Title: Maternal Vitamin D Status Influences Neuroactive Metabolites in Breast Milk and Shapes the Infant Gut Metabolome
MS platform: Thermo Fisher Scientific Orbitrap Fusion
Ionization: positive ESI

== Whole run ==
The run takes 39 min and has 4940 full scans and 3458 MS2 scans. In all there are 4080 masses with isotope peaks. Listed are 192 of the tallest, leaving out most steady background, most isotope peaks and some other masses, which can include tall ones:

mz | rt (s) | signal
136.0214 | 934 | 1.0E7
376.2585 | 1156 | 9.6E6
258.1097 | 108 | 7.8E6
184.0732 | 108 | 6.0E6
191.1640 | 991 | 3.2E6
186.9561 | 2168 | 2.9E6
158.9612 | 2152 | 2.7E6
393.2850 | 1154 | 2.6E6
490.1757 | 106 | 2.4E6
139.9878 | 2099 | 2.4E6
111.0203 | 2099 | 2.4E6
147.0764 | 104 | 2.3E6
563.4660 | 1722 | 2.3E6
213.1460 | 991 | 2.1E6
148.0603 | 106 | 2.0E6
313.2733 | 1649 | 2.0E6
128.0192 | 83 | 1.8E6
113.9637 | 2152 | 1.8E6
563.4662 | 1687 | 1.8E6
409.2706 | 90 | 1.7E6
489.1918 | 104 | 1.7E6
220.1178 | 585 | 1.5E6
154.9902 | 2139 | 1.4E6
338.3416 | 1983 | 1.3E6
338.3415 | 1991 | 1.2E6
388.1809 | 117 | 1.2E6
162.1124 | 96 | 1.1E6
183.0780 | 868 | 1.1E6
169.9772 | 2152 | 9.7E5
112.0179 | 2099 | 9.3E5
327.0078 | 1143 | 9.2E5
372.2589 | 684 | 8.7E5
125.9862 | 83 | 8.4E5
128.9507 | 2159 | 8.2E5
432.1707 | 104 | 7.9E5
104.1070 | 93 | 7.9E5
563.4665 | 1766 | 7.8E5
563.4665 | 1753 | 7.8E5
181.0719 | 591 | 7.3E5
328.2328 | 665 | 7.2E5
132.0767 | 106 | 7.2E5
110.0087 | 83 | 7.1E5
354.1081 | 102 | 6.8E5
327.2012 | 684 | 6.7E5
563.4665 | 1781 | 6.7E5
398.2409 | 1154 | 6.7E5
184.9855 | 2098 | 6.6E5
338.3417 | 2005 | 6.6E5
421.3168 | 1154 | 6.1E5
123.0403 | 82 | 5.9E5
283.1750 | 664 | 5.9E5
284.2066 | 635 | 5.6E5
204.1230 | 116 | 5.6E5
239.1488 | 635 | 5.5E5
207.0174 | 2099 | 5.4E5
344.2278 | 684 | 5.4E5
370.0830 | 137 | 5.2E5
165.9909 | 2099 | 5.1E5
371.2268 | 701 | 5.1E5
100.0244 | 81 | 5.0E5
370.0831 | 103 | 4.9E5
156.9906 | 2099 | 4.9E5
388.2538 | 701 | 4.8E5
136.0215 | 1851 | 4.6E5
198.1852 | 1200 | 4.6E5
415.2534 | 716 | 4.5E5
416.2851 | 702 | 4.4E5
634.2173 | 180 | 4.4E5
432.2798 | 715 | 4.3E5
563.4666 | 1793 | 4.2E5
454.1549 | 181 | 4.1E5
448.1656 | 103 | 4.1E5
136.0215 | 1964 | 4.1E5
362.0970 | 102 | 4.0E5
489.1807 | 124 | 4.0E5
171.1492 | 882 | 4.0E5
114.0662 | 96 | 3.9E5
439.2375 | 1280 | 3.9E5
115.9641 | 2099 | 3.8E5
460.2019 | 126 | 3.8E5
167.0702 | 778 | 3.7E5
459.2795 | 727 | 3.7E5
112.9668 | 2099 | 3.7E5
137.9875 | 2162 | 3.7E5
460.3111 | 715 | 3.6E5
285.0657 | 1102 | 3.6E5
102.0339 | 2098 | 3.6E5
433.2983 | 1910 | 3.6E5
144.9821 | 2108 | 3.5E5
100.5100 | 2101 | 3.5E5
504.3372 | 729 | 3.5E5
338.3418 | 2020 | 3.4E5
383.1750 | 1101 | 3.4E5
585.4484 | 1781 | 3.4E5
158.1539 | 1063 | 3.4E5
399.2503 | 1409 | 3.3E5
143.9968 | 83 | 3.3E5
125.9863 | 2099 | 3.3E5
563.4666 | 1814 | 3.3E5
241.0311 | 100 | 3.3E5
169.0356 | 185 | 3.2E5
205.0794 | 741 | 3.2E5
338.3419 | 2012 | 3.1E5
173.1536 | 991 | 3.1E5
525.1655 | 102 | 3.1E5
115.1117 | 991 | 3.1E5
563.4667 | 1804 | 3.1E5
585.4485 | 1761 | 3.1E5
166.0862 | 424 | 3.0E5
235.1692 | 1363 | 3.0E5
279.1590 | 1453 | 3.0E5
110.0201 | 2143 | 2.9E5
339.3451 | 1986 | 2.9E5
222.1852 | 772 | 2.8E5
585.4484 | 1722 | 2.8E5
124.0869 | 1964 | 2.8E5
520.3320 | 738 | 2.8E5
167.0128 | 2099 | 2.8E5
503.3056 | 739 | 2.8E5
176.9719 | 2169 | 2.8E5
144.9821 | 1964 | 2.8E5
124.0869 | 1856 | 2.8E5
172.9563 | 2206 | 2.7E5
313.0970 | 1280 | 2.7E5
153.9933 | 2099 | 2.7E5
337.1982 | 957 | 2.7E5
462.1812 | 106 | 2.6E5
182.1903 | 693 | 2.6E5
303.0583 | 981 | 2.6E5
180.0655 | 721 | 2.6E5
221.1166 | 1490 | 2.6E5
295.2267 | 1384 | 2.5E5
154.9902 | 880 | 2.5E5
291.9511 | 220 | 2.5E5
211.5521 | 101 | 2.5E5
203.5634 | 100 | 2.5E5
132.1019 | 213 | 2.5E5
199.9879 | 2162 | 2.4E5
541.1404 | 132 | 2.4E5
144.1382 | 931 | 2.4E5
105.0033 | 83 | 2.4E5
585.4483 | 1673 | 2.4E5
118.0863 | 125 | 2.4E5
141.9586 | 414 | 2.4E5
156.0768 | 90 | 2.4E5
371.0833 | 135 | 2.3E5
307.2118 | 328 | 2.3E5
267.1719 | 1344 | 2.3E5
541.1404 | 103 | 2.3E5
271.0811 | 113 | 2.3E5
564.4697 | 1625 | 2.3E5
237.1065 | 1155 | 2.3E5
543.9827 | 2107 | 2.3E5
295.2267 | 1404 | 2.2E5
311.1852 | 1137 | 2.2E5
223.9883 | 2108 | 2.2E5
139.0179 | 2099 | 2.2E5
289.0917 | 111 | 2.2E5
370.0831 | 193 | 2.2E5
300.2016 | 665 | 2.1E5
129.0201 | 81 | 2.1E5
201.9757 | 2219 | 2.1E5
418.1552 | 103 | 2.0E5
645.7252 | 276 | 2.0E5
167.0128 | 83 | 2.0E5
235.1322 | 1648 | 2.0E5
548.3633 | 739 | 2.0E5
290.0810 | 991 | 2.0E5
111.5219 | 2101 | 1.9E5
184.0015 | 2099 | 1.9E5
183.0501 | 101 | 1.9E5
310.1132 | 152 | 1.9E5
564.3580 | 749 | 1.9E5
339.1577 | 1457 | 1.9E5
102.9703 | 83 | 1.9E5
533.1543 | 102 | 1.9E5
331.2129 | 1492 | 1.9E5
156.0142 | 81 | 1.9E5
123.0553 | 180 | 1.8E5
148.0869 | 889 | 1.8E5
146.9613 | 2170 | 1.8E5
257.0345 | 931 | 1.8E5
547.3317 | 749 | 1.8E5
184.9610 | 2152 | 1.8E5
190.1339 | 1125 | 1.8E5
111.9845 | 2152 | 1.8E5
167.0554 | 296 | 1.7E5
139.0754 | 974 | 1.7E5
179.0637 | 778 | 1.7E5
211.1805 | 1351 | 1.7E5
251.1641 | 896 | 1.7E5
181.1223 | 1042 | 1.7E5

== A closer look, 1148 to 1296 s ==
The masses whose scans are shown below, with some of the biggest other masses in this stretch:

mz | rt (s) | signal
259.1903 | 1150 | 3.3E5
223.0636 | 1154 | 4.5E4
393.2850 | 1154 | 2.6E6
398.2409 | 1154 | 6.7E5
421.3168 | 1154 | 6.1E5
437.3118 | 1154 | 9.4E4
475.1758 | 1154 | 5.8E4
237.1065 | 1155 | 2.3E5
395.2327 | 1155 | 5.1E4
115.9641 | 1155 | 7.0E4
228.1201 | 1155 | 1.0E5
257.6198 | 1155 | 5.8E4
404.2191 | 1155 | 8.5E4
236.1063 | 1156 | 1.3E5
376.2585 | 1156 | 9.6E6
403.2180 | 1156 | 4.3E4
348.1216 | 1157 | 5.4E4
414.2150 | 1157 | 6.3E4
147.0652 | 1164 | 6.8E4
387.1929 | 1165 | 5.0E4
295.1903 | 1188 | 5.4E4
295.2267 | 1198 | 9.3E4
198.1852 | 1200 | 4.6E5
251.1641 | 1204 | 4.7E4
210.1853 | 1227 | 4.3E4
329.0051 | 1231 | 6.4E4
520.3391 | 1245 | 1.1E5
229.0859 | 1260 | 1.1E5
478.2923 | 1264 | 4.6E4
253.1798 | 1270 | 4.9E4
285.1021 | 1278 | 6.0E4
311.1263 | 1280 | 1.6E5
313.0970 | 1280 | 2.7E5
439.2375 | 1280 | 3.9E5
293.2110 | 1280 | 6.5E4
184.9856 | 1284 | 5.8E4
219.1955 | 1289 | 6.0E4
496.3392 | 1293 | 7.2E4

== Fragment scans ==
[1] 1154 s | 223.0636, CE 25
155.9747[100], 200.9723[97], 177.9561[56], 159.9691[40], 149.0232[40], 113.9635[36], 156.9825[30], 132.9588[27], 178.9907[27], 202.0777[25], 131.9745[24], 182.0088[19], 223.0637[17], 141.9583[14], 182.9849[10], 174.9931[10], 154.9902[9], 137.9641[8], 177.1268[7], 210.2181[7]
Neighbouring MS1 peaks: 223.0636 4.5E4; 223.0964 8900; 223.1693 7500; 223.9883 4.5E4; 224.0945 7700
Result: Reads as inorganic or metal-containing ion. This scan alone may not settle the call. Estimated probability 0.78.

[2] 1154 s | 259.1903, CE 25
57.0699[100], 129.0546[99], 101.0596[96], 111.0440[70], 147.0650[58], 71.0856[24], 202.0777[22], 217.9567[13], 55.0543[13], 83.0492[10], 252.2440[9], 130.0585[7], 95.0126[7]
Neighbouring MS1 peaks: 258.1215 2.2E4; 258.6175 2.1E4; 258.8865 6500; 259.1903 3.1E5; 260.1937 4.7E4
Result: [M+H]+ of C14H26O4; probably Mono(2-ethylhexyl) adipate, CCCCC(CC)COC(=O)CCCCC(=O)O or a near isomer. Estimated probability 0.82.
Candidates for C14H26O4 [M+H]+, with the chance of each: Mono(2-ethylhexyl) adipate, CCCCC(CC)COC(=O)CCCCC(=O)O 0.20; Diisobutyl adipate, CC(C)COC(=O)CCCCC(=O)OCC(C)C 0.04; other 0.76
Peak formulas, by exact mass: m/z 55.0543 C4H7+; m/z 57.0699 C4H9+; m/z 71.0856 C5H11+ loss of C9H16O4; m/z 83.0492 C5H7O+ loss of C9H20O3; m/z 95.0126 C5H3O2+; m/z 101.0596 C5H9O2+ loss of C9H18O2; m/z 111.0440 C6H7O2+; m/z 129.0546 C6H9O3+ loss of C8H18O; m/z 147.0650 C6H11O4+ loss of C8H16

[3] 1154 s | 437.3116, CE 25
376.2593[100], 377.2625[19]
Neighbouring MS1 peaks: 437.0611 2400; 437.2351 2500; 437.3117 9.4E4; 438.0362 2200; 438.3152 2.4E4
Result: Tentative formulas, best first: C23H41N4O4+, score 0.43.

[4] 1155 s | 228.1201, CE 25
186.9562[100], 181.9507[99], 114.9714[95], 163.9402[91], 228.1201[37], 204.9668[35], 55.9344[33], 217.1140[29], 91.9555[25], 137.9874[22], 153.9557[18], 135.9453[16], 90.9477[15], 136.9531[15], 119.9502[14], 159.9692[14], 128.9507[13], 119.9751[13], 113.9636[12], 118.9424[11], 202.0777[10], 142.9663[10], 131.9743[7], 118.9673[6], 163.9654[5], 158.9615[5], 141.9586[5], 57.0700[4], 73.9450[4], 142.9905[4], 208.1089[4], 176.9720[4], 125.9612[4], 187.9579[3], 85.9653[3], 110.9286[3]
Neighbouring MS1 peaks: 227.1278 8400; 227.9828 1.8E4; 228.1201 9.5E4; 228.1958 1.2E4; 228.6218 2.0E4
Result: Reads as inorganic or metal-containing ion. Estimated probability 0.80.

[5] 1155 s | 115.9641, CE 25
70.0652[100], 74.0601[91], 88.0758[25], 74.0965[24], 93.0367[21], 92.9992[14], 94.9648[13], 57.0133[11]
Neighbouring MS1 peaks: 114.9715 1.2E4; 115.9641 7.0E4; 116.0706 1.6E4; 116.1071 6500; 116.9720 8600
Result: Unassigned.

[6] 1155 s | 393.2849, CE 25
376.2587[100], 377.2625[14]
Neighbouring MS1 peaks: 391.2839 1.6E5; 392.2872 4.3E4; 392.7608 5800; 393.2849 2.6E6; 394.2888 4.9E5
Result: Likely formula C21H33N3O3 ([M+NH4]+, ion C21H37N4O3+). Estimated probability 0.88.
Candidates for C21H33N3O3 [M+NH4]+, with the chance of each: CC(C)(C)C(=O)Nc1cc(NC(=O)C(C)(C)C)cc(NC(=O)C(C)(C)C)c1 0.56; N-[3,5-bis(2-methylbutanoylamino)phenyl]-2-methylbutanamide, CCC(C)C(=O)Nc1cc(NC(=O)C(C)CC)cc(NC(=O)C(C)CC)c1 0.05; other 0.39
Peak formulas, by exact mass: m/z 376.2587 C21H34N3O3+ loss of NH3

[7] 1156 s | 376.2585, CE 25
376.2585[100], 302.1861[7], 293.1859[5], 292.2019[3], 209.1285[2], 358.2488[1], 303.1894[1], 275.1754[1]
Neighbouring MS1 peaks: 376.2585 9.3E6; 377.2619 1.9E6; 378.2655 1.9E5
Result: Comes out with scan 6, and the two masses fit one molecule, C21H33N3O3, as [M+NH4]+ there and [M+H]+ here. That would make the ion C21H34N3O3+.
Peak formulas, by exact mass: m/z 209.1285 C11H17N2O2+ loss of C10H17NO; m/z 275.1754 C16H23N2O2+ loss of C5H11NO; m/z 292.2019 C16H26N3O2+ loss of C5H8O; m/z 293.1859 C16H25N2O3+ loss of C5H9N; m/z 302.1861 C17H24N3O2+ loss of C4H10O; m/z 358.2488 C21H32N3O2+ loss of H2O; m/z 376.2585 C21H34N3O3+ precursor

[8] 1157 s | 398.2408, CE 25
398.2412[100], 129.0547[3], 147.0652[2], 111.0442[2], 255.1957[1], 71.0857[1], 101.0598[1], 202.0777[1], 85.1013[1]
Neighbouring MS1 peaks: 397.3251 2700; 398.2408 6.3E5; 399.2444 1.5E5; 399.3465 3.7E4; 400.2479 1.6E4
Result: Comes out with scan 6, and the two masses fit one molecule, C21H33N3O3, as [M+NH4]+ there and [M+Na]+ here. Likely CC(C)(C)C(=O)Nc1cc(NC(=O)C(C)(C)C)cc(NC(=O)C(C)(C)C)c1 (C21H33N3O3, [M+Na]+). Another ion of the same compound would help confirm this. Estimated probability 0.72.
Peak formulas, by exact mass: m/z 71.0857 C5H11+; m/z 85.1013 C6H13+; m/z 101.0598 C5H9O2+; m/z 111.0442 C6H7O2+; m/z 129.0547 C6H9O3+; m/z 255.1957 C15H27O3+ loss of C6H6N3Na; m/z 398.2412 C21H33N3NaO3+ precursor

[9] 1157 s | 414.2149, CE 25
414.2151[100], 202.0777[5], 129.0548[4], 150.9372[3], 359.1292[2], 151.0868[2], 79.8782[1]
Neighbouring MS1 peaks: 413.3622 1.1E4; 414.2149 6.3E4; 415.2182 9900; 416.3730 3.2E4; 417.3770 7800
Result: Comes out with scan 8, and the two masses fit one molecule, C21H33N3O3, as [M+Na]+ there and [M+K]+ here. Likely CC(C)(C)C(=O)Nc1cc(NC(=O)C(C)(C)C)cc(NC(=O)C(C)(C)C)c1 (C21H33N3O3, [M+K]+). Another ion of the same compound would help confirm this. Estimated probability 0.71.
Peak formulas, by exact mass: m/z 129.0548 C6H9O3+; m/z 151.0868 C8H11N2O+; m/z 414.2151 C21H33KN3O3+ precursor

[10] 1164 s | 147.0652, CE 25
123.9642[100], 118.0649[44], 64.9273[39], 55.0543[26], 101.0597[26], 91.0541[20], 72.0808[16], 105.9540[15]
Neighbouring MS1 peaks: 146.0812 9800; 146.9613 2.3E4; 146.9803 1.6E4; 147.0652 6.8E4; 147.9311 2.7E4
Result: Composition C6H11O4+; not identified further. Some main peaks are unassigned, so the spectrum may be mixed.

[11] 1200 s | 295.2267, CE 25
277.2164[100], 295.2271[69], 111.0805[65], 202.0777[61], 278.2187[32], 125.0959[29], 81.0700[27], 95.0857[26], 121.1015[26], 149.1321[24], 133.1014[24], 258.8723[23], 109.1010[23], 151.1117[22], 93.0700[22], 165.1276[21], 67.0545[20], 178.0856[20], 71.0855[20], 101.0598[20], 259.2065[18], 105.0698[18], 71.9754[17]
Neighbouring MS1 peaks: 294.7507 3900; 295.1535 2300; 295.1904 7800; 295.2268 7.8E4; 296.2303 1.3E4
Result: Likely formula C18H30O3 ([M+H]+, ion C18H31O3+). Estimated probability 0.94.
Peak formulas, by exact mass: m/z 67.0545 C5H7+; m/z 71.0855 C5H11+; m/z 81.0700 C6H9+; m/z 93.0700 C7H9+; m/z 95.0857 C7H11+; m/z 101.0598 C5H9O2+ loss of C13H22O; m/z 105.0698 C8H9+ loss of C10H22O3; m/z 109.1010 C8H13+ loss of C10H18O3; m/z 111.0805 C7H11O+ loss of C11H20O2; m/z 121.1015 C9H13+ loss of C9H18O3; m/z 125.0959 C8H13O+ loss of C10H18O2; m/z 133.1014 C10H13+ loss of C8H18O3; m/z 149.1321 C11H17+ loss of C7H14O3; m/z 151.1117 C10H15O+ loss of C8H16O2; m/z 165.1276 C11H17O+ loss of C7H14O2; m/z 259.2065 C18H27O+ loss of 2 H2O; m/z 277.2164 C18H29O2+ loss of H2O; m/z 295.2271 C18H31O3+ precursor

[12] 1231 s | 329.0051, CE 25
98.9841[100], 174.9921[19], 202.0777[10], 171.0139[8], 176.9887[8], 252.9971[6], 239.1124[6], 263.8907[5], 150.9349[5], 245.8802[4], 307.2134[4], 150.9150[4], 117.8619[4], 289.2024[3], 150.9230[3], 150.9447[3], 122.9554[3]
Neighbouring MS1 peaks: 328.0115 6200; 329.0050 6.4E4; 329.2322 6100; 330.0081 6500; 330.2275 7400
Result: Tentative formulas, best first: C12H10O9P+, score 0.45.

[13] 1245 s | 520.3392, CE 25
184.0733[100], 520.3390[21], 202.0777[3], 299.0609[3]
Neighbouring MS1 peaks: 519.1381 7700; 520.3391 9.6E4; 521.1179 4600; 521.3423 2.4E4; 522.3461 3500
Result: Likely the lipid LPC 18:2 (C26H50NO7P, [M+H]+). Estimated probability 0.83.
Peak formulas, by exact mass: m/z 184.0733 C5H15NO4P+; m/z 520.3390 C26H51NO7P+ precursor

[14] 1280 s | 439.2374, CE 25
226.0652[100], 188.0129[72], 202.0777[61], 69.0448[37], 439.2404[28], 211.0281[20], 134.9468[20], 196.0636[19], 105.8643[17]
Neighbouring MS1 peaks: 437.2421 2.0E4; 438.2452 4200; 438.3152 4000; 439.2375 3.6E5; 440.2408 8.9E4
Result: Tentative formulas, best first: C29H31N2O2+, score 0.72; C21H35N4O4S+, score 0.13. If right, neutral C29H30N2O2, [M+H]+. Low-mass fragments fit 69.0448 C3H5N2+.

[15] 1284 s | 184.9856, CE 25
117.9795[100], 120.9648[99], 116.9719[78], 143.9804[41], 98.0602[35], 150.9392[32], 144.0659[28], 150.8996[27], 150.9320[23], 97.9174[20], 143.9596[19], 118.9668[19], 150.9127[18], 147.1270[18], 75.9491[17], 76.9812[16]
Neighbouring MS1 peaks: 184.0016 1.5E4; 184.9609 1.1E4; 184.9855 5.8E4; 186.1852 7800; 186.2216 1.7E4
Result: Reads as inorganic or metal-containing ion. Estimated probability 0.65.

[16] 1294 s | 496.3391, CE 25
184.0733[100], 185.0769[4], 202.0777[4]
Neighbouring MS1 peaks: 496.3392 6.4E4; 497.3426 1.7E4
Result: Composition C24H51NO7P+; not identified further. Estimated probability 0.99.
Peak formulas, by exact mass: m/z 184.0733 C5H15NO4P+

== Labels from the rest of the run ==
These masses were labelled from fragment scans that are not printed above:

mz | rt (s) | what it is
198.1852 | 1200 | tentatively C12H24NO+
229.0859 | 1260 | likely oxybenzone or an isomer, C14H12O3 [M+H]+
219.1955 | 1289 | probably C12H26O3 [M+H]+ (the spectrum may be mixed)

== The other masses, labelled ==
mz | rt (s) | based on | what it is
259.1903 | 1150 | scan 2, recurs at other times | likely Mono(2-ethylhexyl) adipate or an isomer, C14H26O4 [M+H]+, usually a lab contaminant (perhaps background, or a peak's tail)
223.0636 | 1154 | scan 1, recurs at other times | probably an inorganic or metal-containing ion (perhaps background, or a peak's tail)
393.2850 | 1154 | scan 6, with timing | probably [M+NH4]+ of the molecule that gives 398.2409 (C21H33N3O3), usually a lab contaminant
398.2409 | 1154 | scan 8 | likely CC(C)(C)C(=O)Nc1cc(NC(=O)C(C)(C)C)cc(NC(=O)C(C)(C)C)c1, C21H33N3O3 [M+Na]+, usually a lab contaminant
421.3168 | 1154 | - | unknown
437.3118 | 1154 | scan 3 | unknown
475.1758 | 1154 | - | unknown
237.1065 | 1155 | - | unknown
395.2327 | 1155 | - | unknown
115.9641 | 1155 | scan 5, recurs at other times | unknown (perhaps background, or a peak's tail)
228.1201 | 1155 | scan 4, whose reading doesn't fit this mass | unknown
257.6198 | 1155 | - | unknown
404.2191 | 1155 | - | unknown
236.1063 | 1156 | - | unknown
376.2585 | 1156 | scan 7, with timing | probably [M+H]+ of the molecule that gives 398.2409 (C21H33N3O3), usually a lab contaminant
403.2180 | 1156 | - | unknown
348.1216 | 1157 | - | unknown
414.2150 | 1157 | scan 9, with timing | probably [M+K]+ of the molecule that gives 398.2409 (C21H33N3O3), usually a lab contaminant
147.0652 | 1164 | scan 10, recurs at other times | probably C6H11O4+ (the spectrum may be mixed) (perhaps background, or a peak's tail)
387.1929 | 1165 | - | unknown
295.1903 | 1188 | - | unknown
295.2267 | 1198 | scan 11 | probably C18H30O3 [M+H]+
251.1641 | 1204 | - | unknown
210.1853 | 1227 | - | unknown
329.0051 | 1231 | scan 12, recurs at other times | unknown (perhaps background, or a peak's tail)
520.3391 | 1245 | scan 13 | likely LPC 18:2, C26H50NO7P [M+H]+
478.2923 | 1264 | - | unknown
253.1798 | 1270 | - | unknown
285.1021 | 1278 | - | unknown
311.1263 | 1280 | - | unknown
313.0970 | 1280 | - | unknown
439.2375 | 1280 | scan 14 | unknown
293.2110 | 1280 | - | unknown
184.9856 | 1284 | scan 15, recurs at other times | probably an inorganic or metal-containing ion (perhaps background, or a peak's tail)
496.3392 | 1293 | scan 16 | C24H51NO7P+

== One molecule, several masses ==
- At 1154 s, 4 masses probably come from one molecule, likely CC(C)(C)C(=O)Nc1cc(NC(=O)C(C)(C)C)cc(NC(=O)C(C)(C)C)c1 (C21H33N3O3), usually a lab contaminant: 398.2409 [M+Na]+, 376.2585 [M+H]+, 393.2850 [M+NH4]+ and 414.2150 [M+K]+.